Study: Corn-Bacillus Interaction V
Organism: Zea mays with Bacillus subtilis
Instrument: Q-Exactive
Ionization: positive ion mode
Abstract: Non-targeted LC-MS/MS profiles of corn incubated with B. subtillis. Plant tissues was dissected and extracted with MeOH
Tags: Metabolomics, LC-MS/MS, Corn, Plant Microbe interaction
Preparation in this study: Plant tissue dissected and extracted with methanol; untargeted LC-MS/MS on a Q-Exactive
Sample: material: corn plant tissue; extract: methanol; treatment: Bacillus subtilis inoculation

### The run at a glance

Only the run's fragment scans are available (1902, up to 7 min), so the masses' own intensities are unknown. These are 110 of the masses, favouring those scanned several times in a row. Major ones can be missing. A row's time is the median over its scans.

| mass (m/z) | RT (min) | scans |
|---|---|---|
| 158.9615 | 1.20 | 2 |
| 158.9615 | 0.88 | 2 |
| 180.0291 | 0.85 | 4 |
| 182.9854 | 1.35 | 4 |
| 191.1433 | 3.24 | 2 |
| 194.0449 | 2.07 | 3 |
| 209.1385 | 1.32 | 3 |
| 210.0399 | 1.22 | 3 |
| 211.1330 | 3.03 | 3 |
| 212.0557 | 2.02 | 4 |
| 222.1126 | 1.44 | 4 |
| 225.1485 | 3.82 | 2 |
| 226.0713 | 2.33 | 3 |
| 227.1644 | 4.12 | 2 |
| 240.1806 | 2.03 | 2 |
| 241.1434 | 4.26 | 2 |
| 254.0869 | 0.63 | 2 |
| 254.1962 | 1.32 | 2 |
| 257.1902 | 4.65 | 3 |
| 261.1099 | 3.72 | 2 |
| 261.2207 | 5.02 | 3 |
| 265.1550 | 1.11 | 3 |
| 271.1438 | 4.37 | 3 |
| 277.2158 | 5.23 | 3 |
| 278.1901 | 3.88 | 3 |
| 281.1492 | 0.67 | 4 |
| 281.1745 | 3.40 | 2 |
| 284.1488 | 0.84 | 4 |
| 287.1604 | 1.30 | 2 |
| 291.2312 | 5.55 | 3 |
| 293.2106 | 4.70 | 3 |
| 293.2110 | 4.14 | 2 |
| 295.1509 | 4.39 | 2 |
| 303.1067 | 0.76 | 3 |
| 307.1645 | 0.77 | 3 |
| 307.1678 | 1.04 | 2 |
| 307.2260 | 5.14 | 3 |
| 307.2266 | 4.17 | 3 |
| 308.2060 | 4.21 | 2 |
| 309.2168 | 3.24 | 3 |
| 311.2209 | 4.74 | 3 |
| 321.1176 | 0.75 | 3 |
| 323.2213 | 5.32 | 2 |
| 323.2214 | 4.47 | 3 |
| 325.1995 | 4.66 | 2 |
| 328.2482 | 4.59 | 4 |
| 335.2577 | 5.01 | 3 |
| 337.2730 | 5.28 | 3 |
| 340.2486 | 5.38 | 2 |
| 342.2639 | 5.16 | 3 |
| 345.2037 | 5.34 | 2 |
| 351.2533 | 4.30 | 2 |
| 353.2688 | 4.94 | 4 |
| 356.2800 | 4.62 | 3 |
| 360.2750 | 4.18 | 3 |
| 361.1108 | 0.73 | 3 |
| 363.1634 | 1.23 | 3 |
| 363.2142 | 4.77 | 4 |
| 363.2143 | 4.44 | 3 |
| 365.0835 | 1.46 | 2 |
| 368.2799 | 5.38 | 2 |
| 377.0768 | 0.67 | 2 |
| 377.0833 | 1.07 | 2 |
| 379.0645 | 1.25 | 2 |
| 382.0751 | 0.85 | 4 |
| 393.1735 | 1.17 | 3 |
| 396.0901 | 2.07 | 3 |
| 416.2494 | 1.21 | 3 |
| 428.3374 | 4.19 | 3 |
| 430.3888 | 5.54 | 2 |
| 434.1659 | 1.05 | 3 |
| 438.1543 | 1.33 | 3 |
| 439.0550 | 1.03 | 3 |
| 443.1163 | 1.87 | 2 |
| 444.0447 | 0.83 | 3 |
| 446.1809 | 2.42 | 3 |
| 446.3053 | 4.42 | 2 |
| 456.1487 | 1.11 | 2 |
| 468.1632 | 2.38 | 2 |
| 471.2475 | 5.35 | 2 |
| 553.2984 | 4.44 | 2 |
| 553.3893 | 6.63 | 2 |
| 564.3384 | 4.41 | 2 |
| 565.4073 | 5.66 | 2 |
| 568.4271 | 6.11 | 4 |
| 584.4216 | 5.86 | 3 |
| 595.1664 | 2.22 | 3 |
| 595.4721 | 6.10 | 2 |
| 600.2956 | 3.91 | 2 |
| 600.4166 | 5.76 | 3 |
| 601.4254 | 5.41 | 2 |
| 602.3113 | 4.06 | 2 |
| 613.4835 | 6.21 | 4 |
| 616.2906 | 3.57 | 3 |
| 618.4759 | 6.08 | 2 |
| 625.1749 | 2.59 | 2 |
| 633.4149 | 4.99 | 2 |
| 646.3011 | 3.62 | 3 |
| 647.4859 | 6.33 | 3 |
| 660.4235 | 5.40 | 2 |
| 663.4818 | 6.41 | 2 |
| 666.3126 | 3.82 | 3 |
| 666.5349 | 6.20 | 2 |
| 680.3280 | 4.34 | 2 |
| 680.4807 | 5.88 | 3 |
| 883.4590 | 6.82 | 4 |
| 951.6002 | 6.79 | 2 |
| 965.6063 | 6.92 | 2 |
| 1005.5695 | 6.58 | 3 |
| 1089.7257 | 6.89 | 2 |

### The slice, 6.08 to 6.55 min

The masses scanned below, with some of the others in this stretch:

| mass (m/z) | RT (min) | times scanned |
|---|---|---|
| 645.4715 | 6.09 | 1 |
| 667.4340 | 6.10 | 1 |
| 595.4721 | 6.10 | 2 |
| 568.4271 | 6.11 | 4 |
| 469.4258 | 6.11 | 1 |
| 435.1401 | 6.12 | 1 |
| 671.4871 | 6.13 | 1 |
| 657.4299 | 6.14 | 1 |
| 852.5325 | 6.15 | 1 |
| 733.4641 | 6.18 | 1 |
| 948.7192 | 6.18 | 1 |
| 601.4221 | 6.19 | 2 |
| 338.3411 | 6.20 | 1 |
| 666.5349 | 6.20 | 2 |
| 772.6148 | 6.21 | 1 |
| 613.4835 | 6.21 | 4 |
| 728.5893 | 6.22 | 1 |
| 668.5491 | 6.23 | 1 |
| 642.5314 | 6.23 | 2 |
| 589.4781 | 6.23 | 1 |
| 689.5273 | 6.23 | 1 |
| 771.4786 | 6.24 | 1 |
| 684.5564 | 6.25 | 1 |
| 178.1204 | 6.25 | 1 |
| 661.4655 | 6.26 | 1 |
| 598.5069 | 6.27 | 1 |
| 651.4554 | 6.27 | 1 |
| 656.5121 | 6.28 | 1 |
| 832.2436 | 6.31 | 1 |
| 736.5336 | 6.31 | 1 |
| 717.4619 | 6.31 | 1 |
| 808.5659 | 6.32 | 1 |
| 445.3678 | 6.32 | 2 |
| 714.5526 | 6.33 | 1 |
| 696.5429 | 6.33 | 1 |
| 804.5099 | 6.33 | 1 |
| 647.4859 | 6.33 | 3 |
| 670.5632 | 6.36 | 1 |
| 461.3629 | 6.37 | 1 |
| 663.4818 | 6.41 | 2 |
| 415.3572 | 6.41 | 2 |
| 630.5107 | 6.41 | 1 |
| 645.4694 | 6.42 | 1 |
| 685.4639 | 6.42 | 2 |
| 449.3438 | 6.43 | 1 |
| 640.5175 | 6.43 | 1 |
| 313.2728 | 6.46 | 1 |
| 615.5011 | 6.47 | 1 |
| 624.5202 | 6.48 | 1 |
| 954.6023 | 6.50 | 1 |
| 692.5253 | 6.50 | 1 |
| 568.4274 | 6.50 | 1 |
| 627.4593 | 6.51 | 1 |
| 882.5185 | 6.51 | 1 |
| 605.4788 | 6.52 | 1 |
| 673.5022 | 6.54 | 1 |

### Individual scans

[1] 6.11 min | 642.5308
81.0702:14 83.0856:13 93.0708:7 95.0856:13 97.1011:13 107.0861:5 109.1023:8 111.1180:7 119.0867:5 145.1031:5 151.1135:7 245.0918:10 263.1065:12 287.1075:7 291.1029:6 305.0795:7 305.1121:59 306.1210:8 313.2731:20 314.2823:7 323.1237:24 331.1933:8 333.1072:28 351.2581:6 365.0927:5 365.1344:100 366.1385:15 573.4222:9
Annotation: Tentative composition C37H72NO7+. Much of the strong signal is not assigned to this ion.

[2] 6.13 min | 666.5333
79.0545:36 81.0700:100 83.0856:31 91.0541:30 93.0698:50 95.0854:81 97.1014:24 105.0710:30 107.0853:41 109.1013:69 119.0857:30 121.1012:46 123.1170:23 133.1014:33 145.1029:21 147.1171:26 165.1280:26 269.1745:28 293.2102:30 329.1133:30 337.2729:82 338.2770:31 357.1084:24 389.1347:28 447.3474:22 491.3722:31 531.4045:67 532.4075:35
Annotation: Tentative composition C39H72NO7+.
Fragment ions:
m/z 491.3722 C30H51O5+
m/z 447.3474 C28H47O4+
m/z 337.2729 C21H37O3+
m/z 293.2102 C18H29O3+
m/z 269.1745 C15H25O4+
m/z 165.1280 C11H17O+
m/z 147.1171 C11H15+
m/z 123.1170 C9H15+
m/z 119.0857 C9H11+
m/z 109.1013 C8H13+
m/z 107.0853 C8H11+
m/z 97.1014 C7H13+
m/z 95.0854 C7H11+
m/z 93.0698 C7H9+
m/z 91.0541 C7H7+
m/z 83.0856 C6H11+
m/z 81.0700 C6H9+
m/z 79.0545 C6H7+

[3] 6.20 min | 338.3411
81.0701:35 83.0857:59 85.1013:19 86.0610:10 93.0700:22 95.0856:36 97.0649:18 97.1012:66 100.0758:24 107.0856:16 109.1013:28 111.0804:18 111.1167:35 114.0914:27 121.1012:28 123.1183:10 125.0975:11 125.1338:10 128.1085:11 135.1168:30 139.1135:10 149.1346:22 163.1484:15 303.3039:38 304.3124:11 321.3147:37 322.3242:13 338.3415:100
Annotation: Likely formula C22H43NO ([M+H]+, ion C22H44NO+).
Fragment ions:
m/z 338.3415 precursor
m/z 321.3147 C22H41O+ (loss of NH3)
m/z 303.3039 C22H39+ (loss of H2O + NH3)
m/z 163.1484 C12H19+
m/z 135.1168 C10H15+
m/z 114.0914 C6H12NO+
m/z 111.1167 C8H15+
m/z 111.0804 C7H11O+
m/z 109.1013 C8H13+
m/z 107.0856 C8H11+
m/z 100.0758 C5H10NO+
m/z 97.1012 C7H13+
m/z 97.0649 C6H9O+
m/z 95.0856 C7H11+
m/z 93.0700 C7H9+
m/z 86.0610 C4H8NO+
m/z 85.1013 C6H13+
m/z 83.0857 C6H11+
m/z 81.0701 C6H9+

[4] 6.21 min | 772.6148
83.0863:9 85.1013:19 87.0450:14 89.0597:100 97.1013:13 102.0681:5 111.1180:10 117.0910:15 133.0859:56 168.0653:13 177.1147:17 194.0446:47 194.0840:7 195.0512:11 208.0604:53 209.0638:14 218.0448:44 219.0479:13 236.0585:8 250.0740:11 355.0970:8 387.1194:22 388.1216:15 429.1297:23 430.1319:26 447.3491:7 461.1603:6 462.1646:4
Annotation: Tentative composition C40H86NO12+.
Fragment ions:
m/z 208.0604 C10H10NO4+
m/z 195.0512 C6H11O7+
m/z 194.0446 C9H8NO4+
m/z 177.1147 C11H15NO+•
m/z 168.0653 C8H10NO3+
m/z 117.0910 C6H13O2+
m/z 97.1013 C7H13+
m/z 89.0597 C4H9O2+
m/z 87.0450 C4H7O2+
m/z 85.1013 C6H13+
m/z 83.0863 C6H11+

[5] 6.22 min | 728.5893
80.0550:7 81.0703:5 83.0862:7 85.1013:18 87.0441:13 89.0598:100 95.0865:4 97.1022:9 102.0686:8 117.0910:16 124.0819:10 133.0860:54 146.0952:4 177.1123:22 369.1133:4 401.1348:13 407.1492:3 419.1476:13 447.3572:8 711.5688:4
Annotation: Likely formula C38H78O11 ([M+NH4]+, ion C38H82NO11+).
Chance of each structure for C38H78O11 [M+NH4]+:
CCCCCCCCCCCCCCCCCCOCCOCCOCCOCCOCCOCCOCCOCCOCCOCCO, p=0.52
something else, p=0.48
Fragment ions:
m/z 117.0910 C6H13O2+
m/z 97.1022 C7H13+
m/z 95.0865 C7H11+
m/z 87.0441 C4H7O2+
m/z 85.1013 C6H13+
m/z 83.0862 C6H11+
m/z 81.0703 C6H9+

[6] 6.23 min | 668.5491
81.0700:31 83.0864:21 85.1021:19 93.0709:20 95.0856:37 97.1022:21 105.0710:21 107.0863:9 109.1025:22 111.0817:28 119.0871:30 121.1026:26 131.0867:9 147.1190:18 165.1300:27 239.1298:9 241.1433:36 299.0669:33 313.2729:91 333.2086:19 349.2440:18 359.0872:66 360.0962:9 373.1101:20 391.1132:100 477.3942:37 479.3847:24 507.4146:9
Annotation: Tentative composition C39H74NO7+. A better scan would help confirm this.

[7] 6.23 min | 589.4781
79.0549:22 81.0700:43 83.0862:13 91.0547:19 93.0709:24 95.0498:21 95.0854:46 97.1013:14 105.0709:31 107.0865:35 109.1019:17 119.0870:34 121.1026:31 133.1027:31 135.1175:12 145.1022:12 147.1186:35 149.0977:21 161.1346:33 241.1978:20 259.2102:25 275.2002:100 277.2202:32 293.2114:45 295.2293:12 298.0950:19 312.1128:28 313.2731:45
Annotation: Small ions: 145.1022 C11H13+, 135.1175 C10H15+, 109.1019 C8H13+, 107.0865 C8H11+, 105.0709 C8H9+, 97.1013 C7H13+, 95.0854 C7H11+, 95.0498 C6H7O+, 93.0709 C7H9+, 91.0547 C7H7+, 83.0862 C6H11+, 81.0700 C6H9+, 79.0549 C6H7+.

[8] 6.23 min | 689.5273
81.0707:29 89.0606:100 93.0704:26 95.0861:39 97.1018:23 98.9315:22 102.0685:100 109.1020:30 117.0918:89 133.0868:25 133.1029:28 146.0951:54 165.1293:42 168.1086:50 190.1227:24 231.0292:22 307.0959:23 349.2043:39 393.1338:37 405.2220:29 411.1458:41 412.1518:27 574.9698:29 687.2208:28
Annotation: Small ions: 117.0918 C6H13O2+, 109.1020 C8H13+, 97.1018 C7H13+, 95.0861 C7H11+, 93.0704 C7H9+, 89.0606 C4H9O2+, 81.0707 C6H9+.

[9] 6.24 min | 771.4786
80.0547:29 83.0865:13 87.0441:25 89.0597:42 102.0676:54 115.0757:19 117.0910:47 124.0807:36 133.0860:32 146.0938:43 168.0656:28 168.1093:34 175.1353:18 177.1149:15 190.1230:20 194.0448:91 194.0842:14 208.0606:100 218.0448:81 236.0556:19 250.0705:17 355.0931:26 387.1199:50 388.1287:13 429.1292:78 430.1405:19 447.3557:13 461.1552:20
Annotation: Small ions: 115.0757 C6H11O2+, 89.0597 C4H9O2+, 87.0441 C4H7O2+, 83.0865 C6H11+.

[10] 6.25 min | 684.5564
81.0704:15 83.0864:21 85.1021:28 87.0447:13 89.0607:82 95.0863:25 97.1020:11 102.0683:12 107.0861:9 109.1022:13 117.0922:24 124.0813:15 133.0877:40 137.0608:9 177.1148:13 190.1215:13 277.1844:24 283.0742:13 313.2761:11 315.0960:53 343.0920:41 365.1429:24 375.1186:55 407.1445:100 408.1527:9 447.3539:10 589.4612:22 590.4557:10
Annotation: Small ions: 109.1022 C8H13+, 107.0861 C8H11+, 97.1020 C7H13+, 95.0863 C7H11+, 89.0607 C4H9O2+, 87.0447 C4H7O2+, 85.1021 C6H13+, 83.0864 C6H11+, 81.0704 C6H9+.

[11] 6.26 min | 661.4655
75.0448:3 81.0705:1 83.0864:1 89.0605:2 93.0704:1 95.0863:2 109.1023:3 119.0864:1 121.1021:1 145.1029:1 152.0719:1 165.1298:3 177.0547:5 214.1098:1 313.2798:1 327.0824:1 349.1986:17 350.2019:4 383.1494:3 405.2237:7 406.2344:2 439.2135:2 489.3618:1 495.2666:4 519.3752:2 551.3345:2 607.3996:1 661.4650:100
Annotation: Tentative composition C37H66NaO8+. A better scan would help confirm this.
Fragment ions:
m/z 661.4650 precursor
m/z 406.2344 C21H35NaO6+•
m/z 405.2237 C21H34NaO6+
m/z 349.1986 C18H30NaO5+
m/z 177.0547 C10H9O3+
m/z 119.0864 C9H11+
m/z 95.0863 C7H11+
m/z 93.0704 C7H9+
m/z 83.0864 C6H11+
m/z 81.0705 C6H9+
m/z 75.0448 C3H7O2+

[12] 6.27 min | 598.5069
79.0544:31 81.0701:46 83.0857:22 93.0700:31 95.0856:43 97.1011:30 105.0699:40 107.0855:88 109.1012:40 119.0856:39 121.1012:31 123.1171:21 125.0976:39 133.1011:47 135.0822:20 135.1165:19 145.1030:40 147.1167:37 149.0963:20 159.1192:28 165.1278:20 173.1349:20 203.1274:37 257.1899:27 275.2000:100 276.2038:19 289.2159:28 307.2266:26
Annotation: Tentative composition C35H68NO6+. This ion alone may not settle the call.
Fragment ions:
m/z 307.2266 C19H31O3+
m/z 289.2159 C19H29O2+
m/z 275.2000 C18H27O2+
m/z 257.1899 C18H25O+
m/z 203.1274 C10H19O4+
m/z 165.1278 C11H17O+
m/z 149.0963 C10H13O+
m/z 147.1167 C11H15+
m/z 135.1165 C10H15+
m/z 123.1171 C9H15+
m/z 119.0856 C9H11+
m/z 109.1012 C8H13+
m/z 107.0855 C8H11+
m/z 105.0699 C8H9+
m/z 97.1011 C7H13+
m/z 95.0856 C7H11+
m/z 93.0700 C7H9+
m/z 83.0857 C6H11+
m/z 81.0701 C6H9+
m/z 79.0544 C6H7+

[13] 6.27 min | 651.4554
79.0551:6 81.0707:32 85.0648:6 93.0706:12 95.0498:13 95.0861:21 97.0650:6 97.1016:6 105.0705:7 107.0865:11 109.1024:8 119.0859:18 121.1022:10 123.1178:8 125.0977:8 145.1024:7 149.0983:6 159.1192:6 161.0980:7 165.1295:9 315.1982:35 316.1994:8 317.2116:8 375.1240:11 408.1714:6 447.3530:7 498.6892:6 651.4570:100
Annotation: Small ions: 123.1178 C9H15+, 119.0859 C9H11+, 107.0865 C8H11+, 105.0705 C8H9+, 97.1016 C7H13+, 95.0861 C7H11+, 95.0498 C6H7O+, 93.0706 C7H9+, 81.0707 C6H9+, 79.0551 C6H7+.

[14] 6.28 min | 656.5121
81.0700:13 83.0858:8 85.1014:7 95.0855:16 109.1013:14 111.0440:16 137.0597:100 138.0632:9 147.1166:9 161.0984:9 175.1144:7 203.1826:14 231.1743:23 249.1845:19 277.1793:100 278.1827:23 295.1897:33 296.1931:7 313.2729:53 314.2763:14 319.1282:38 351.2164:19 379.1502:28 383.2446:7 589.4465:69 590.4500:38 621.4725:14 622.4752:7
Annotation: Tentative composition C37H70NO8+.
Fragment ions:
m/z 621.4725 C37H65O7+ (loss of H2O + NH3)
m/z 589.4465 C36H61O6+
m/z 383.2446 C21H35O6+
m/z 351.2164 C20H31O5+
m/z 319.1282 C13H21NO8+•
m/z 313.2729 C19H37O3+
m/z 295.1897 C17H27O4+
m/z 277.1793 C17H25O3+
m/z 249.1845 C16H25O2+
m/z 231.1743 C16H23O+
m/z 147.1166 C11H15+
m/z 137.0597 C8H9O2+
m/z 111.0440 C6H7O2+
m/z 109.1013 C8H13+
m/z 95.0855 C7H11+
m/z 85.1014 C6H13+
m/z 83.0858 C6H11+
m/z 81.0700 C6H9+

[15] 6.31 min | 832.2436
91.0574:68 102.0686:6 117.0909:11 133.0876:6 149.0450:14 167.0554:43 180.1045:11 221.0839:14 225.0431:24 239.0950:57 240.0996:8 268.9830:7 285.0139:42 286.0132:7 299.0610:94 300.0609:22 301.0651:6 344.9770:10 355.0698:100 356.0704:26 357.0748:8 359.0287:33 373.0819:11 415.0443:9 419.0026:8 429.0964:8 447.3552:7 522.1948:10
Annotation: Reads as siloxane background ion.

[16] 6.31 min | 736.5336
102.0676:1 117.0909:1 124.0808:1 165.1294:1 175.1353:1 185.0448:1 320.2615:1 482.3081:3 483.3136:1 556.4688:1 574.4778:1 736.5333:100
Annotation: Tentative composition C40H75NNaO9+.
Fragment ions:
m/z 736.5333 precursor
m/z 574.4778 C34H65NNaO4+
m/z 556.4688 C34H63NNaO3+
m/z 185.0448 C8H9O5+
m/z 175.1353 C12H17N+•
m/z 117.0909 C6H13O2+

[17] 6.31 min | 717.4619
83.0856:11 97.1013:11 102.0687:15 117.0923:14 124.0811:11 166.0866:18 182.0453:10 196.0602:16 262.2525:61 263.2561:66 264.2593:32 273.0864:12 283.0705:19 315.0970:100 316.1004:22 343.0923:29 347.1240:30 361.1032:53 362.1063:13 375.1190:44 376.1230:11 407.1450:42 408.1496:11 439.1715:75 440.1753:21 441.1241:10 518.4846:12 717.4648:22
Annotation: Tentative composition C34H69O15+. The call may need more than this one scan. Much of the strong signal is not assigned to this ion.

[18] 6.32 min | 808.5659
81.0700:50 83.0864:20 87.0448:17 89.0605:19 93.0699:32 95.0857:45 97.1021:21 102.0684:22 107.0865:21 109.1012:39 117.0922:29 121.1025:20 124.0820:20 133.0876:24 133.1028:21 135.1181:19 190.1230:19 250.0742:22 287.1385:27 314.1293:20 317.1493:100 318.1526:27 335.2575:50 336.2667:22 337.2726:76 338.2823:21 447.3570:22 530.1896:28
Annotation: Small ions: 109.1012 C8H13+, 107.0865 C8H11+, 97.1021 C7H13+, 95.0857 C7H11+, 93.0699 C7H9+, 89.0605 C4H9O2+, 87.0448 C4H7O2+, 83.0864 C6H11+, 81.0700 C6H9+.

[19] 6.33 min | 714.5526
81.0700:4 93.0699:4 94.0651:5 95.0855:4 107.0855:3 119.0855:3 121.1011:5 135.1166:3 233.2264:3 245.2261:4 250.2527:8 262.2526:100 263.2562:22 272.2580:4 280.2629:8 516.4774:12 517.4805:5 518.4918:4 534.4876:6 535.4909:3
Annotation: Tentatively the lipid HexCer 34:2;O3 (C40H75NO9, [M+H]+).
Fragment ions:
m/z 534.4876 C34H64NO3+
m/z 516.4774 C34H62NO2+
m/z 280.2629 C18H34NO+
m/z 262.2526 C18H32N+
m/z 250.2527 C17H32N+
m/z 245.2261 C18H29+
m/z 95.0855 C7H11+
m/z 94.0651 C6H8N+

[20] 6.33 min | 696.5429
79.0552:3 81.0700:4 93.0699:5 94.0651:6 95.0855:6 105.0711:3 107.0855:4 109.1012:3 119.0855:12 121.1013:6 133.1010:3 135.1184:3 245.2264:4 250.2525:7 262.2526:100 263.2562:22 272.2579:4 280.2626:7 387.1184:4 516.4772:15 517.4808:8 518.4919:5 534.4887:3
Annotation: Tentatively the lipid HexCer 34:3;O2 (C40H73NO8, [M+H]+).
Fragment ions:
m/z 518.4919 C34H64NO2+
m/z 517.4808 C31H65O5+
m/z 516.4772 C34H62NO2+
m/z 280.2626 C18H34NO+
m/z 262.2526 C18H32N+
m/z 250.2525 C17H32N+
m/z 119.0855 C9H11+
m/z 107.0855 C8H11+
m/z 95.0855 C7H11+
m/z 94.0651 C6H8N+
m/z 93.0699 C7H9+
m/z 81.0700 C6H9+

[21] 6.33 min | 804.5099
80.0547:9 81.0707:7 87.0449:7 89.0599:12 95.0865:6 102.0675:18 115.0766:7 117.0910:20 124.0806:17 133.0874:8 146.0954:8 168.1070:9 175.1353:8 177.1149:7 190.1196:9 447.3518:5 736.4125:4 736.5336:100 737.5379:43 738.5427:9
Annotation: Small ions: 95.0865 C7H11+, 89.0599 C4H9O2+, 87.0449 C4H7O2+, 81.0707 C6H9+.

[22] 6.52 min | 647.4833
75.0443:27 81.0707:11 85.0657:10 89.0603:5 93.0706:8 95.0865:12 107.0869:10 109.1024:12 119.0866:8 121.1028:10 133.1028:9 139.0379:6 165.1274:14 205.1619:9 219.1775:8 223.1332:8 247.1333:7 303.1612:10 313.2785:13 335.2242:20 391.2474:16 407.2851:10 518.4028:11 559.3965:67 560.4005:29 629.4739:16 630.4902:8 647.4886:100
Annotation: Tentative composition C37H68NaO7+. A better scan would help confirm this.
Fragment ions:
m/z 647.4886 precursor
m/z 629.4739 C37H66NaO6+ (loss of H2O)
m/z 559.3965 C32H56NaO6+ (loss of C5H12O)
m/z 391.2474 C21H36NaO5+
m/z 247.1333 C15H19O3+
m/z 223.1332 C13H19O3+
m/z 165.1274 C11H17O+
m/z 139.0379 C7H7O3+
m/z 95.0865 C7H11+
m/z 93.0706 C7H9+
m/z 85.0657 C5H9O+
m/z 81.0707 C6H9+
m/z 75.0443 C3H7O2+

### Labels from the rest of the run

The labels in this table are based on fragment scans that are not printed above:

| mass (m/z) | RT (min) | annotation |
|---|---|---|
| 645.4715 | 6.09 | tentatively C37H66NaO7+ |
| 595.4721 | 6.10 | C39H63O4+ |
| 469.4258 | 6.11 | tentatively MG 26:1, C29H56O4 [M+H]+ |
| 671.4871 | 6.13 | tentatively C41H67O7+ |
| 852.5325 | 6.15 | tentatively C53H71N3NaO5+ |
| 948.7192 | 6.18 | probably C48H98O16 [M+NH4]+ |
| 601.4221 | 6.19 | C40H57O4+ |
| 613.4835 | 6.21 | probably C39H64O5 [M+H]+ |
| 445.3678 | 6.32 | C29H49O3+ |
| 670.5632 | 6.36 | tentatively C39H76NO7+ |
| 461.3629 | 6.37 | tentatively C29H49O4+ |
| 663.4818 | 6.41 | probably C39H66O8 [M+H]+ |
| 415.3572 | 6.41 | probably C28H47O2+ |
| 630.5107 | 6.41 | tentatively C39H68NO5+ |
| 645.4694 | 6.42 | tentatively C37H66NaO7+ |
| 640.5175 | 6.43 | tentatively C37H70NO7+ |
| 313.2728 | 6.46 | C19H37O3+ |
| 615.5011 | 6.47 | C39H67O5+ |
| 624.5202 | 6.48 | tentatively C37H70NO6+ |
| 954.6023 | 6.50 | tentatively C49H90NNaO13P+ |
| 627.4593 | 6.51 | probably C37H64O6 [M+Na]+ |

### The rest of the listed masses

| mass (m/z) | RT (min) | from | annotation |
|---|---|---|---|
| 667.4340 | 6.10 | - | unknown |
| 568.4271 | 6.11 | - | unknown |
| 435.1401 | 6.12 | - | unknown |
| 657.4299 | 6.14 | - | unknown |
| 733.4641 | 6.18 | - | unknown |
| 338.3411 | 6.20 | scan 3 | probably C22H43NO [M+H]+ |
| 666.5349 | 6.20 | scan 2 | tentatively C39H72NO7+ |
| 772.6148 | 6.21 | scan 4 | tentatively C40H86NO12+ |
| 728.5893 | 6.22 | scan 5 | probably C38H78O11 [M+NH4]+ |
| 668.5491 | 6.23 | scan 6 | tentatively C39H74NO7+ |
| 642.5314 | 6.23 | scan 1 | tentatively C37H72NO7+ (the spectrum may be mixed) |
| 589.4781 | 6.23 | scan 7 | unknown |
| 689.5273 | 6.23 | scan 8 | unknown |
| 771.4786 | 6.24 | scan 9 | unknown |
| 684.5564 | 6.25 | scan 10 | unknown |
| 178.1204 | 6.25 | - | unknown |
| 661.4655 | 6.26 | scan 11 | tentatively C37H66NaO8+ |
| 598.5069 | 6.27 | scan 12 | tentatively C35H68NO6+ |
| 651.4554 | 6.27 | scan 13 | unknown |
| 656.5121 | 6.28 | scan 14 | tentatively C37H70NO8+ |
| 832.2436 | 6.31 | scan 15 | probably a siloxane background ion |
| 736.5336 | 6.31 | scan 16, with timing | probably [M+Na]+ of the molecule that gives 714.5526 (tentatively HexCer 34:2;O3) |
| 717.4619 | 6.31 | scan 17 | tentatively C34H69O15+ (the spectrum may be mixed) |
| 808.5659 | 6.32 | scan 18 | unknown |
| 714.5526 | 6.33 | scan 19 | tentatively HexCer 34:2;O3, C40H75NO9 [M+H]+ |
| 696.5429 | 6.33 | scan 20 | tentatively HexCer 34:3;O2, C40H73NO8 [M+H]+ |
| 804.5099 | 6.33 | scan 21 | unknown |
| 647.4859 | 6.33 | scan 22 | tentatively C37H68NaO7+ |
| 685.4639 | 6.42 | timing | probably [M+Na]+ of the molecule that gives 663.4818 (C39H66O8) |
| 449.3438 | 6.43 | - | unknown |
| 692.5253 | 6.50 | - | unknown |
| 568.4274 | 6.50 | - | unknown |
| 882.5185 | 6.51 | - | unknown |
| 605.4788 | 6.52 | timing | probably [M+H]+ of the molecule that gives 627.4593 (C37H64O6) |
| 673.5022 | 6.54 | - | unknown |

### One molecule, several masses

- At 6.33 min, 2 masses probably come from one molecule, tentatively HexCer 34:2;O3 (C40H75NO9): 714.5526 [M+H]+ and 736.5336 [M+Na]+.
- At 6.41 min, 2 masses probably come from one molecule, C39H66O8: 663.4818 [M+H]+ and 685.4639 [M+Na]+.
- At 6.51 min, 2 masses probably come from one molecule, C37H64O6: 627.4593 [M+Na]+ and 605.4788 [M+H]+.